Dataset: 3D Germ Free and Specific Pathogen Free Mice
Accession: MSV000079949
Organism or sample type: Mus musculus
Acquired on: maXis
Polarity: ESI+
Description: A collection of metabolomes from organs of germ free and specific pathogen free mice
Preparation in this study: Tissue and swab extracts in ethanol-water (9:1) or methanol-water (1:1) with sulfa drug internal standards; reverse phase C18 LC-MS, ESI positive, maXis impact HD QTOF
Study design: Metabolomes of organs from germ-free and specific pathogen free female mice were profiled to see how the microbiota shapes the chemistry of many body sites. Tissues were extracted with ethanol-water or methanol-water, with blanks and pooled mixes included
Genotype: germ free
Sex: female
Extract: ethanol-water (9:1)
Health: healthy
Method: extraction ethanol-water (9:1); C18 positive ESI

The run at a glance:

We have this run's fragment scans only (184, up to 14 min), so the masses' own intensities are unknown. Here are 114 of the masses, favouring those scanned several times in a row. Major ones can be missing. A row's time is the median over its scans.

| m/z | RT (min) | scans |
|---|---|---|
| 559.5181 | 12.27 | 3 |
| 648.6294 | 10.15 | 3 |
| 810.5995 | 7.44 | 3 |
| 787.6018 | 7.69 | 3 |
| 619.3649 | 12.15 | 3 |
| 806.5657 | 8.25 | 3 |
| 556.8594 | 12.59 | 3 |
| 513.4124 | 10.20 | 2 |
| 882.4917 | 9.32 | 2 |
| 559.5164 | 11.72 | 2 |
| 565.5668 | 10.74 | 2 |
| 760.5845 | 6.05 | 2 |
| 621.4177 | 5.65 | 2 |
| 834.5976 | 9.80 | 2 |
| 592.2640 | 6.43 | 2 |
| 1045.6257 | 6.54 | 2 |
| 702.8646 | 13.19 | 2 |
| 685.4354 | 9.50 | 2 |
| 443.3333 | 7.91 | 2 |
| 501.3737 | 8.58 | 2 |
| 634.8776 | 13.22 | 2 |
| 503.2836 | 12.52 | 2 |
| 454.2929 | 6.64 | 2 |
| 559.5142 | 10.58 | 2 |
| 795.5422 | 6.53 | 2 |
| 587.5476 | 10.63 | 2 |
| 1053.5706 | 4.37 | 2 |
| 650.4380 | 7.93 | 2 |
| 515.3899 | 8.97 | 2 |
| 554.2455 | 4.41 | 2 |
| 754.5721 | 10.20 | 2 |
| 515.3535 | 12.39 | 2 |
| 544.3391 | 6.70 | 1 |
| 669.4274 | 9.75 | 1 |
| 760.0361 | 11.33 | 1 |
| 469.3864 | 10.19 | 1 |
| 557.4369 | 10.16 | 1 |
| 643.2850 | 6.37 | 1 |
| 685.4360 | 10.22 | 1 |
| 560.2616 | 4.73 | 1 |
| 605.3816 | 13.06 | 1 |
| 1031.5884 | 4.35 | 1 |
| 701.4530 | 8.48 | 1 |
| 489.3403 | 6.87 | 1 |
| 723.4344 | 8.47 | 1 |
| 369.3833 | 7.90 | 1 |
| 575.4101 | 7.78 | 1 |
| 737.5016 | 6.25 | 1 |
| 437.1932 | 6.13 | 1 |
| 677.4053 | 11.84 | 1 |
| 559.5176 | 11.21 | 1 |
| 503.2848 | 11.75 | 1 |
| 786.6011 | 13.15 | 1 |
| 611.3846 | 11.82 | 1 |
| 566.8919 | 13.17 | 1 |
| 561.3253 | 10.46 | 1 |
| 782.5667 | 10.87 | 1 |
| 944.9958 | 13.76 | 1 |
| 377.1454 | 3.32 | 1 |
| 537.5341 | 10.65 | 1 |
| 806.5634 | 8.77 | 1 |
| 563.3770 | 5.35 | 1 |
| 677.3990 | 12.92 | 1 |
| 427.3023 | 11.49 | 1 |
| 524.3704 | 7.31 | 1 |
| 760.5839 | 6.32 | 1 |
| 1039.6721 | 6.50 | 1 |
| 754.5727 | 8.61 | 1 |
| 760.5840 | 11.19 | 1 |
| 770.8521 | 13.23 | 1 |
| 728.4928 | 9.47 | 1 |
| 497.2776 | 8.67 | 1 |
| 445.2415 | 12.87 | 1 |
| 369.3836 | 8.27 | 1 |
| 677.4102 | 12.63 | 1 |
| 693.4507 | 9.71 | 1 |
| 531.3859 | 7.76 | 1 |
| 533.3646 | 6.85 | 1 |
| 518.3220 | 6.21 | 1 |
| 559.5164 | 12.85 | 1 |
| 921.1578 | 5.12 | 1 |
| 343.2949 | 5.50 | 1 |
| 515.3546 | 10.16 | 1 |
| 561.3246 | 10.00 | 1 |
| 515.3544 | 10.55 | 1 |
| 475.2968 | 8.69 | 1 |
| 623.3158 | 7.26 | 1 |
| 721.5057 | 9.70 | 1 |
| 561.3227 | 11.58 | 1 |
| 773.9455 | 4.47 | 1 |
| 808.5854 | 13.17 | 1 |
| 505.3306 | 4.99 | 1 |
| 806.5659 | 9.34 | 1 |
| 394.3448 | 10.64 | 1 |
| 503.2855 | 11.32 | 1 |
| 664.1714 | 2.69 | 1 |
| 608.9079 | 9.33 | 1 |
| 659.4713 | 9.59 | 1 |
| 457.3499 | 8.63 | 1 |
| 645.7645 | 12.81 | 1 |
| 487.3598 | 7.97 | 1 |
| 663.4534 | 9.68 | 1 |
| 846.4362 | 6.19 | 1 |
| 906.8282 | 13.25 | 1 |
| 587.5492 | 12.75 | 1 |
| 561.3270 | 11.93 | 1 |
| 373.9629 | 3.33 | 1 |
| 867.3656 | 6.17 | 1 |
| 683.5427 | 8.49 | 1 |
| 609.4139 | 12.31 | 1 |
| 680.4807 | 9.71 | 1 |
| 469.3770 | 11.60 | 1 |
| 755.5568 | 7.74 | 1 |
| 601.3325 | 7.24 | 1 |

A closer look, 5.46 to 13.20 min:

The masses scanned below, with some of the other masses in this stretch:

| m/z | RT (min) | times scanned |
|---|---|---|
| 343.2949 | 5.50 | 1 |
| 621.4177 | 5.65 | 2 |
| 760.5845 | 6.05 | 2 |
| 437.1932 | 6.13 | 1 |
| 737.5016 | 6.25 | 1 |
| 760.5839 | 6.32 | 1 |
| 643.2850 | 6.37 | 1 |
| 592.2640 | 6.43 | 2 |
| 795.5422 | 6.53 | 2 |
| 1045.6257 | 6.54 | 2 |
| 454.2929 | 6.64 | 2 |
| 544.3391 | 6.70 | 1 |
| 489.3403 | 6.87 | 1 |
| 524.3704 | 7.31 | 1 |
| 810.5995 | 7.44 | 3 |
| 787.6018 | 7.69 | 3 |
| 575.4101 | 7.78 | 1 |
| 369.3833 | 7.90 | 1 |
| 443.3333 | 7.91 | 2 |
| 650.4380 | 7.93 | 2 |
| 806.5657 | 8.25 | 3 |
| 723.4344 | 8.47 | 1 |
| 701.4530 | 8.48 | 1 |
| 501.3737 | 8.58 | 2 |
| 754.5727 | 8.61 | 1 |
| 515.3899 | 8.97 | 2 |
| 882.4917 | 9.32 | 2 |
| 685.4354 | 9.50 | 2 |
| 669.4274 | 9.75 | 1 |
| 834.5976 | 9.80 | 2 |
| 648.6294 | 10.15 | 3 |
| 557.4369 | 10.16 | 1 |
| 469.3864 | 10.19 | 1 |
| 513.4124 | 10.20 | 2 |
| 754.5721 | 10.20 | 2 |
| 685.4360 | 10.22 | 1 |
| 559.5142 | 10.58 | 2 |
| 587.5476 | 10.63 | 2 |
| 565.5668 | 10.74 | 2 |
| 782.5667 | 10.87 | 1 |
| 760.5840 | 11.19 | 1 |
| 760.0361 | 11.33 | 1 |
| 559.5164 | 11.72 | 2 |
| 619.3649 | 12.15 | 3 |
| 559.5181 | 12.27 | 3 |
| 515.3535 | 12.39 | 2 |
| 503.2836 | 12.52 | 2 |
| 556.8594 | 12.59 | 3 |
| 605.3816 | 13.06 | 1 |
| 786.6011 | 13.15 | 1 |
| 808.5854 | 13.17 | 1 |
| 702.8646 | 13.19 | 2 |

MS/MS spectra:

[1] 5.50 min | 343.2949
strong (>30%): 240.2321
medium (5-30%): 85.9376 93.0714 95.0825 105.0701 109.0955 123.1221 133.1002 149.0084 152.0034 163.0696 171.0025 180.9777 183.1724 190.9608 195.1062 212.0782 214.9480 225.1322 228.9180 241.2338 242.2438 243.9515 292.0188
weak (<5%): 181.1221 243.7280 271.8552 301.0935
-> Composition C19H39N2O3+; not identified further. Class: Carboxylic acids and derivatives.
Peak assignments: 240.2321 C15H30NO+ | 181.1221 C11H17O2+ | 133.1002 C10H13+ | 105.0701 C8H9+

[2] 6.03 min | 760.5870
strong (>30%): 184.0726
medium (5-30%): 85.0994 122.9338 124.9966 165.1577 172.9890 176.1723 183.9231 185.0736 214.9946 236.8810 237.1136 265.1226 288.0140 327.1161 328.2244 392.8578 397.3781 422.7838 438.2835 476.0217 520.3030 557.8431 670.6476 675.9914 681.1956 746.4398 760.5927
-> PC 34:1, C42H82NO8P, [M+H]+; phosphatidylcholine by its class-specific fragments. Only the total of carbons and double bonds is known.
Peak assignments: 760.5927 C42H83NO8P+ precursor | 520.3030 C25H47NO8P+ | 328.2244 C14H35NO5P+ | 265.1226 C18H17O2+ | 237.1136 C13H17O4+ | 214.9946 C4H8O8P+ | 184.0726 C5H15NO4P+

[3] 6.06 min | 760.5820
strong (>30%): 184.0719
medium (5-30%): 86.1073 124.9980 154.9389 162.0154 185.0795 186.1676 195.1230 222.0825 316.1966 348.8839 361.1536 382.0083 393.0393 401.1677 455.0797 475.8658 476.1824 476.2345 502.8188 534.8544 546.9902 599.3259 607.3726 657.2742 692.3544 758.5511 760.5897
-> [M+H]+ of PC 34:1, C42H82NO8P (rule-based lipid annotation).
Peak assignments: 760.5897 C42H83NO8P+ precursor | 195.1230 C8H19O5+ | 162.0154 CH9NO6P+

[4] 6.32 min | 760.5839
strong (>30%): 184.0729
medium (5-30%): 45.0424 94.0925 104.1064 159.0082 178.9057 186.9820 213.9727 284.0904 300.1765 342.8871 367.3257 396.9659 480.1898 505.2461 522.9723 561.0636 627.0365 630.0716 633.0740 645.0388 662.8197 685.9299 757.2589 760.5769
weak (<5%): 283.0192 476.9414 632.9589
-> Lipid: PC 34:1 (C42H82NO8P, [M+H]+).
Peak assignments: 760.5769 C42H83NO8P+ precursor | 300.1765 C22H22N+ | 184.0729 C5H15NO4P+ | 104.1064 C5H14NO+

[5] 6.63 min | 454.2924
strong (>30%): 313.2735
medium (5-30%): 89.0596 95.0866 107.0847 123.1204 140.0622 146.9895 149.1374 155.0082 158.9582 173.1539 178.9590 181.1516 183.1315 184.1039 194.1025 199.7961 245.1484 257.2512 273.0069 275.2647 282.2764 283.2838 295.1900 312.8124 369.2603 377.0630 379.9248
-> LPE 16:0, C21H44NO7P, [M+H]+; lysophosphatidylethanolamine by its class-specific fragments. Branching and the place of the chain on the backbone are not determined.
Peak assignments: 313.2735 C19H37O3+ | 173.1539 C10H21O2+ | 107.0847 C8H11+ | 89.0596 C4H9O2+

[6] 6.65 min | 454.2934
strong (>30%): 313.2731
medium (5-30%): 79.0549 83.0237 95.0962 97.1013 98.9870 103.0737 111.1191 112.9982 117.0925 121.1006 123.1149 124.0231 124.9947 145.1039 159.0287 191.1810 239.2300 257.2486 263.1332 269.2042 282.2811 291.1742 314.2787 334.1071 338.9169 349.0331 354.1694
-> LPE 16:0, C21H44NO7P, [M+H]+; lysophosphatidylethanolamine by its class-specific fragments. The spectrum gives chain length, not branching or attachment site.
Peak assignments: 354.1694 C14H29NO7P+ | 313.2731 C19H37O3+ | 257.2486 C16H33O2+ | 121.1006 C9H13+ | 97.1013 C7H13+ | 79.0549 C6H7+

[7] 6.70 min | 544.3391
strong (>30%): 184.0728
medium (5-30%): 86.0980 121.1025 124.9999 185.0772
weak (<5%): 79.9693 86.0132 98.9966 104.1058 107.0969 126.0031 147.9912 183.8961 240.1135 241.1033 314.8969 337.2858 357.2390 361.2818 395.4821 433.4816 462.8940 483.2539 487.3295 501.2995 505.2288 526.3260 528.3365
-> lysophosphatidylcholine; LPC 20:4; C28H50NO7P; [M+H]+.
Peak assignments: 501.2995 C26H46O7P+ (C2H5N lost) | 184.0728 C5H15NO4P+ | 124.9999 C2H6O4P+

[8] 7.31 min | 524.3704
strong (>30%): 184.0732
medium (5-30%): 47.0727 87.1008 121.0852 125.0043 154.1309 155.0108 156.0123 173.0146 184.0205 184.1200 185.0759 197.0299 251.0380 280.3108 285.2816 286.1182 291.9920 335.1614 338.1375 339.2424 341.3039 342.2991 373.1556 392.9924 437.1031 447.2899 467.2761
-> Composition C26H55NO7P+; not identified further. Class: Glycerophospholipids.
Peak assignments: 342.2991 C20H40NO3+ | 341.3039 C21H41O3+ | 184.0732 C5H15NO4P+ | 155.0108 C3H8O5P+ | 121.0852 C5H13O3+

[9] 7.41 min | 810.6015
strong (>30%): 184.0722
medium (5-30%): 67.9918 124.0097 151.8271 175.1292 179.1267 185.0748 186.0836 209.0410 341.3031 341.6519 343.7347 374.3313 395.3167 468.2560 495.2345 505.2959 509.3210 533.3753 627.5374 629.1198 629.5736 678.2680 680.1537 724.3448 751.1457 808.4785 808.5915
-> Lipid: PC 38:4 (C46H84NO8P, [M+H]+). Sum composition; the individual chains are not resolved.
Peak assignments: 533.3753 C32H54O4P+ | 509.3210 C25H50O8P+ | 395.3167 C24H43O4+ | 341.3031 C21H41O3+ | 184.0722 C5H15NO4P+ | 179.1267 C8H19O4+

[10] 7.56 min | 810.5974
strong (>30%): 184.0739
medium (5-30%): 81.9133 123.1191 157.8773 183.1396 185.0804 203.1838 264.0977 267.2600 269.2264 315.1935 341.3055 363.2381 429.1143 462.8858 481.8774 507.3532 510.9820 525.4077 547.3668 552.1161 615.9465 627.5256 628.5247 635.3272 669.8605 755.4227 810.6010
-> Lipid: PC 38:4 (C46H84NO8P, [M+H]+). Sum composition; the individual chains are not resolved.
Peak assignments: 810.6010 C46H85NO8P+ precursor | 525.4077 C31H58O4P+ | 341.3055 C21H41O3+ | 269.2264 C20H29+ | 185.0804 C9H13O4+ | 184.0739 C5H15NO4P+

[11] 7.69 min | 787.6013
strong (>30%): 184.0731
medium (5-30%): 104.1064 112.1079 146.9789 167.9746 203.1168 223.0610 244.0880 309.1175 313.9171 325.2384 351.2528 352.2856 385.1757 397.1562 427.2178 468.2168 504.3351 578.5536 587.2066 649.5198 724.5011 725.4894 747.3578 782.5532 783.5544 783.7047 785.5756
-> Best ion formula, uncertain: C44H85NO8P+. What was isolated is the M+1 isotope of that ion.

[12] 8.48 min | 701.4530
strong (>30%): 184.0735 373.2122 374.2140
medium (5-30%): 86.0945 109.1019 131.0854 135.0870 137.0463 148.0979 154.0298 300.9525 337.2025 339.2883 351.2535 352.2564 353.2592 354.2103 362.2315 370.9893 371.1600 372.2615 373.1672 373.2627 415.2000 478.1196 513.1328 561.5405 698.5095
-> Small ions: 131.0854 C10H11+, 109.1019 C8H13+.

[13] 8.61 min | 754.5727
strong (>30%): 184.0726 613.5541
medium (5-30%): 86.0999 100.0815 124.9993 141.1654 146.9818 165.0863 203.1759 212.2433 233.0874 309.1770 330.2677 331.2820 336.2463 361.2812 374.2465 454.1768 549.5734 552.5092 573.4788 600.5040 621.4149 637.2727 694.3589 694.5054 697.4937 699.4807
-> Composition C43H81NO7P+; not identified further. Class: Glycerophospholipids.
Peak assignments: 613.5541 C41H73O3+ | 184.0726 C5H15NO4P+ | 124.9993 C2H6O4P+

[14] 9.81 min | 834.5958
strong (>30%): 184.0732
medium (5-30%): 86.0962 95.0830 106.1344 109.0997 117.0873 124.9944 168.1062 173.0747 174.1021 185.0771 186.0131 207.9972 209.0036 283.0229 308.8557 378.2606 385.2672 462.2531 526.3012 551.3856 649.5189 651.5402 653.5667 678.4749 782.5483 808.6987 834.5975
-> [M+H]+ of PC 40:6, C48H84NO8P (rule-based lipid annotation). Sum composition; the individual chains are not resolved.
Peak assignments: 834.5975 C48H85NO8P+ precursor | 782.5483 C47H77NO6P+ | 551.3856 C32H56O5P+ | 462.2531 C26H39O5P+• | 184.0732 C5H15NO4P+ | 86.0962 C5H12N+

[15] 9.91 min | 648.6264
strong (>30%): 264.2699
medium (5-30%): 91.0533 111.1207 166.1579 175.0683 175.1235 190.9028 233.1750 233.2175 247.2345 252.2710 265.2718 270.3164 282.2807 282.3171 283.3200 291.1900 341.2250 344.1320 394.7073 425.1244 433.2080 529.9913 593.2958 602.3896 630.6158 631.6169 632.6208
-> [M+H]+ of Cer 18:1;O2/24:1, C42H81NO3 (rule-based lipid annotation). Double-bond positions are not determined.
Peak assignments: 630.6158 C42H80NO2+ (H2O lost) | 282.3171 C19H40N+ | 282.2807 C18H36NO+ | 270.3164 C18H40N+ | 264.2699 C18H34N+ | 91.0533 C7H7+

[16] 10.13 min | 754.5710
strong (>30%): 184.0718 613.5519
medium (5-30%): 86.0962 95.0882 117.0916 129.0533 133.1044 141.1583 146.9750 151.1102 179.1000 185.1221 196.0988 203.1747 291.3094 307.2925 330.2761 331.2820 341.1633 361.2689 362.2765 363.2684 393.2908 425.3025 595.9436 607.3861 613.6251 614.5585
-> Precursor ion composition C43H81NO7P+; no structure assigned.
Peak assignments: 613.5519 C41H73O3+ | 425.3025 C21H46O6P+ | 363.2684 C26H35O+ | 117.0916 C6H13O2+ | 86.0962 C5H12N+

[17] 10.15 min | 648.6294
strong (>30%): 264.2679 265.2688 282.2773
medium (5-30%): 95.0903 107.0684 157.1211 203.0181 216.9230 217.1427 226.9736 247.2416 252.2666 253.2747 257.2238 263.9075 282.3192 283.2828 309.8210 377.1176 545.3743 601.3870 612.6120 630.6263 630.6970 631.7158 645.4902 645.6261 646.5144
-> Level 3: Cer 18:1;O2/24:1 | C42H81NO3 | [M+H]+. Double-bond positions are not determined.
Peak assignments: 264.2679 C18H34N+ | 247.2416 C18H31+

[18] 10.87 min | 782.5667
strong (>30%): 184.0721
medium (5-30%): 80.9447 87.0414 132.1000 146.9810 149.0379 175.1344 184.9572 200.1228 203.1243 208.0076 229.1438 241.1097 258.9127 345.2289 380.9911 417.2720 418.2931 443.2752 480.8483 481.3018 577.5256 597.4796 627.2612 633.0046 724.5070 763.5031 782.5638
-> Best ion formula, uncertain: C44H81NO8P+. Class: Glycerophospholipids.
Peak assignments: 782.5638 C44H81NO8P+ precursor | 443.2752 C20H44O8P+ | 229.1438 C12H21O4+

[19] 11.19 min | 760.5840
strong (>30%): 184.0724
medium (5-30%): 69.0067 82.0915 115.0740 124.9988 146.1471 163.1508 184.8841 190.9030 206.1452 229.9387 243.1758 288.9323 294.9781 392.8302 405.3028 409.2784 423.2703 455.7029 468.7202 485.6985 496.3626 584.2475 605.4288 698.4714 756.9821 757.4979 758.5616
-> PC 34:1, C42H82NO8P, [M+H]+; phosphatidylcholine by its class-specific fragments. Sum composition; the individual chains are not resolved.
Peak assignments: 243.1758 C17H23O+ | 184.0724 C5H15NO4P+

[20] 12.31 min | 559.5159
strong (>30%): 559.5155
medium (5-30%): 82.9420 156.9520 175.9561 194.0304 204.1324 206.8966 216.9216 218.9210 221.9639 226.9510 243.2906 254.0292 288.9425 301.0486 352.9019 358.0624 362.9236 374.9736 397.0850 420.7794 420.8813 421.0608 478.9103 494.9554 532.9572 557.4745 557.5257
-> Reads as inorganic or metal-containing ion.

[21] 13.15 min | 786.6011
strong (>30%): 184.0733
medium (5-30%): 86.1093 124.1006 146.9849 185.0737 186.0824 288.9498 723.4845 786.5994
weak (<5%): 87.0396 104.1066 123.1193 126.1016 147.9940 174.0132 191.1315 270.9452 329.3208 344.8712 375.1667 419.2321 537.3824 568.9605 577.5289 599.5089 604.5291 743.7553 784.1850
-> Composition C44H85NO8P+; not identified further. Class: Glycerophospholipids.
Peak assignments: 786.5994 C44H85NO8P+ precursor | 184.0733 C5H15NO4P+ | 146.9849 C4H4O4P+

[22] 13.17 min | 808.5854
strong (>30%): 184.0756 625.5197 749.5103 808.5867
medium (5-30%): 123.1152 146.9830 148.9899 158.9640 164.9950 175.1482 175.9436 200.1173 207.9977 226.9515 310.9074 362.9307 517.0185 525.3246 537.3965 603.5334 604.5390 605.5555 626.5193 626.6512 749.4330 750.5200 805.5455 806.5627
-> A weak lead: PC 38:5, C46H82NO8P, [M+H]+. A better scan would help confirm this.
Peak assignments: 808.5867 C46H83NO8P+ precursor | 750.5200 C43H75O8P+• | 749.5103 C43H74O8P+ (C3H9N lost) | 605.5555 C42H71NO+• | 604.5390 C35H75NO4P+ | 603.5334 C39H71O4+ | 537.3965 C31H56NO4P+• | 184.0756 C12H10NO+ | 175.1482 C13H19+ | 164.9950 C4H6O5P+

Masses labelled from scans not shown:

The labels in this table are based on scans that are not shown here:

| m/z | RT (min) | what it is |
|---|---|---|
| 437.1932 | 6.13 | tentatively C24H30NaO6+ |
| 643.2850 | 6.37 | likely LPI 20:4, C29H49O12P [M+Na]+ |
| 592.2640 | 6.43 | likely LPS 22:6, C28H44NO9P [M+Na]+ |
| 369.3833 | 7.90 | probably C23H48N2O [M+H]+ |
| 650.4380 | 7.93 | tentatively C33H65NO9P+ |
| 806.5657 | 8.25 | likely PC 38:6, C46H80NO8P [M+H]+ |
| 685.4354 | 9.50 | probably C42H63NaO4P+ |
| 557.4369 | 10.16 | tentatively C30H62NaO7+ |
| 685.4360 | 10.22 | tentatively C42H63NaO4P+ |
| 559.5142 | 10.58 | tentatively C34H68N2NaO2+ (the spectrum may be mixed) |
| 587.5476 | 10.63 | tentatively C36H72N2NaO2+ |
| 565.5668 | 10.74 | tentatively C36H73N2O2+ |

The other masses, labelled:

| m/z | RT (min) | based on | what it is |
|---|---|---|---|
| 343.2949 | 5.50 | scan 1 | C19H39N2O3+ |
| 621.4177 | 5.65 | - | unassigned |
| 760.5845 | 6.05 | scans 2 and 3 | PC 34:1, C42H82NO8P [M+H]+ |
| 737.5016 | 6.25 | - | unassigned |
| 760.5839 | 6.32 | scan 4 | PC 34:1, C42H82NO8P [M+H]+ |
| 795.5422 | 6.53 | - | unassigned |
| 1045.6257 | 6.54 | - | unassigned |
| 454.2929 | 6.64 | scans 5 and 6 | LPE 16:0, C21H44NO7P [M+H]+ |
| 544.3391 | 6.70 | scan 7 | LPC 20:4, C28H50NO7P [M+H]+ |
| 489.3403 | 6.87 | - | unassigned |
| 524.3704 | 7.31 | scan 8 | C26H55NO7P+ |
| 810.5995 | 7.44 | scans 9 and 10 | PC 38:4, C46H84NO8P [M+H]+ |
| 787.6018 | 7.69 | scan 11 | perhaps an isotope peak of C44H85NO8P+ |
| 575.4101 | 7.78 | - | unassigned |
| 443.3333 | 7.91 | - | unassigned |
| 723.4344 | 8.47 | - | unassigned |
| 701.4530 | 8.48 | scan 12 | unassigned |
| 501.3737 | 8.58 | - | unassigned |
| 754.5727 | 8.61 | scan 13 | C43H81NO7P+ |
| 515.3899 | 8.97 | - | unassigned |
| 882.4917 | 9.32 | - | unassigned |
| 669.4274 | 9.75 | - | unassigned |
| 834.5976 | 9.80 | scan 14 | PC 40:6, C48H84NO8P [M+H]+ |
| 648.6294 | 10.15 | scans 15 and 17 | Cer 18:1;O2/24:1, C42H81NO3 [M+H]+ |
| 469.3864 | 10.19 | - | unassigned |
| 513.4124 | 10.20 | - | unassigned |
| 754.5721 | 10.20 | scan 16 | C43H81NO7P+ |
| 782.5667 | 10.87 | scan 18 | tentatively C44H81NO8P+ |
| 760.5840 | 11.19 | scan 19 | PC 34:1, C42H82NO8P [M+H]+ |
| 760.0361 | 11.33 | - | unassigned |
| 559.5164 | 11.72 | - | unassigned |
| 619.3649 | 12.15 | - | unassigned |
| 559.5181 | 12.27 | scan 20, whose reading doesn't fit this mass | unassigned |
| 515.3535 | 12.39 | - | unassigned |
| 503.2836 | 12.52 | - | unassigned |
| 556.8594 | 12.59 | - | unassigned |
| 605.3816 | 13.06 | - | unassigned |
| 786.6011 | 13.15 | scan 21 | C44H85NO8P+ |
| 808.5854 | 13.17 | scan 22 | tentatively PC 38:5, C46H82NO8P [M+H]+ |
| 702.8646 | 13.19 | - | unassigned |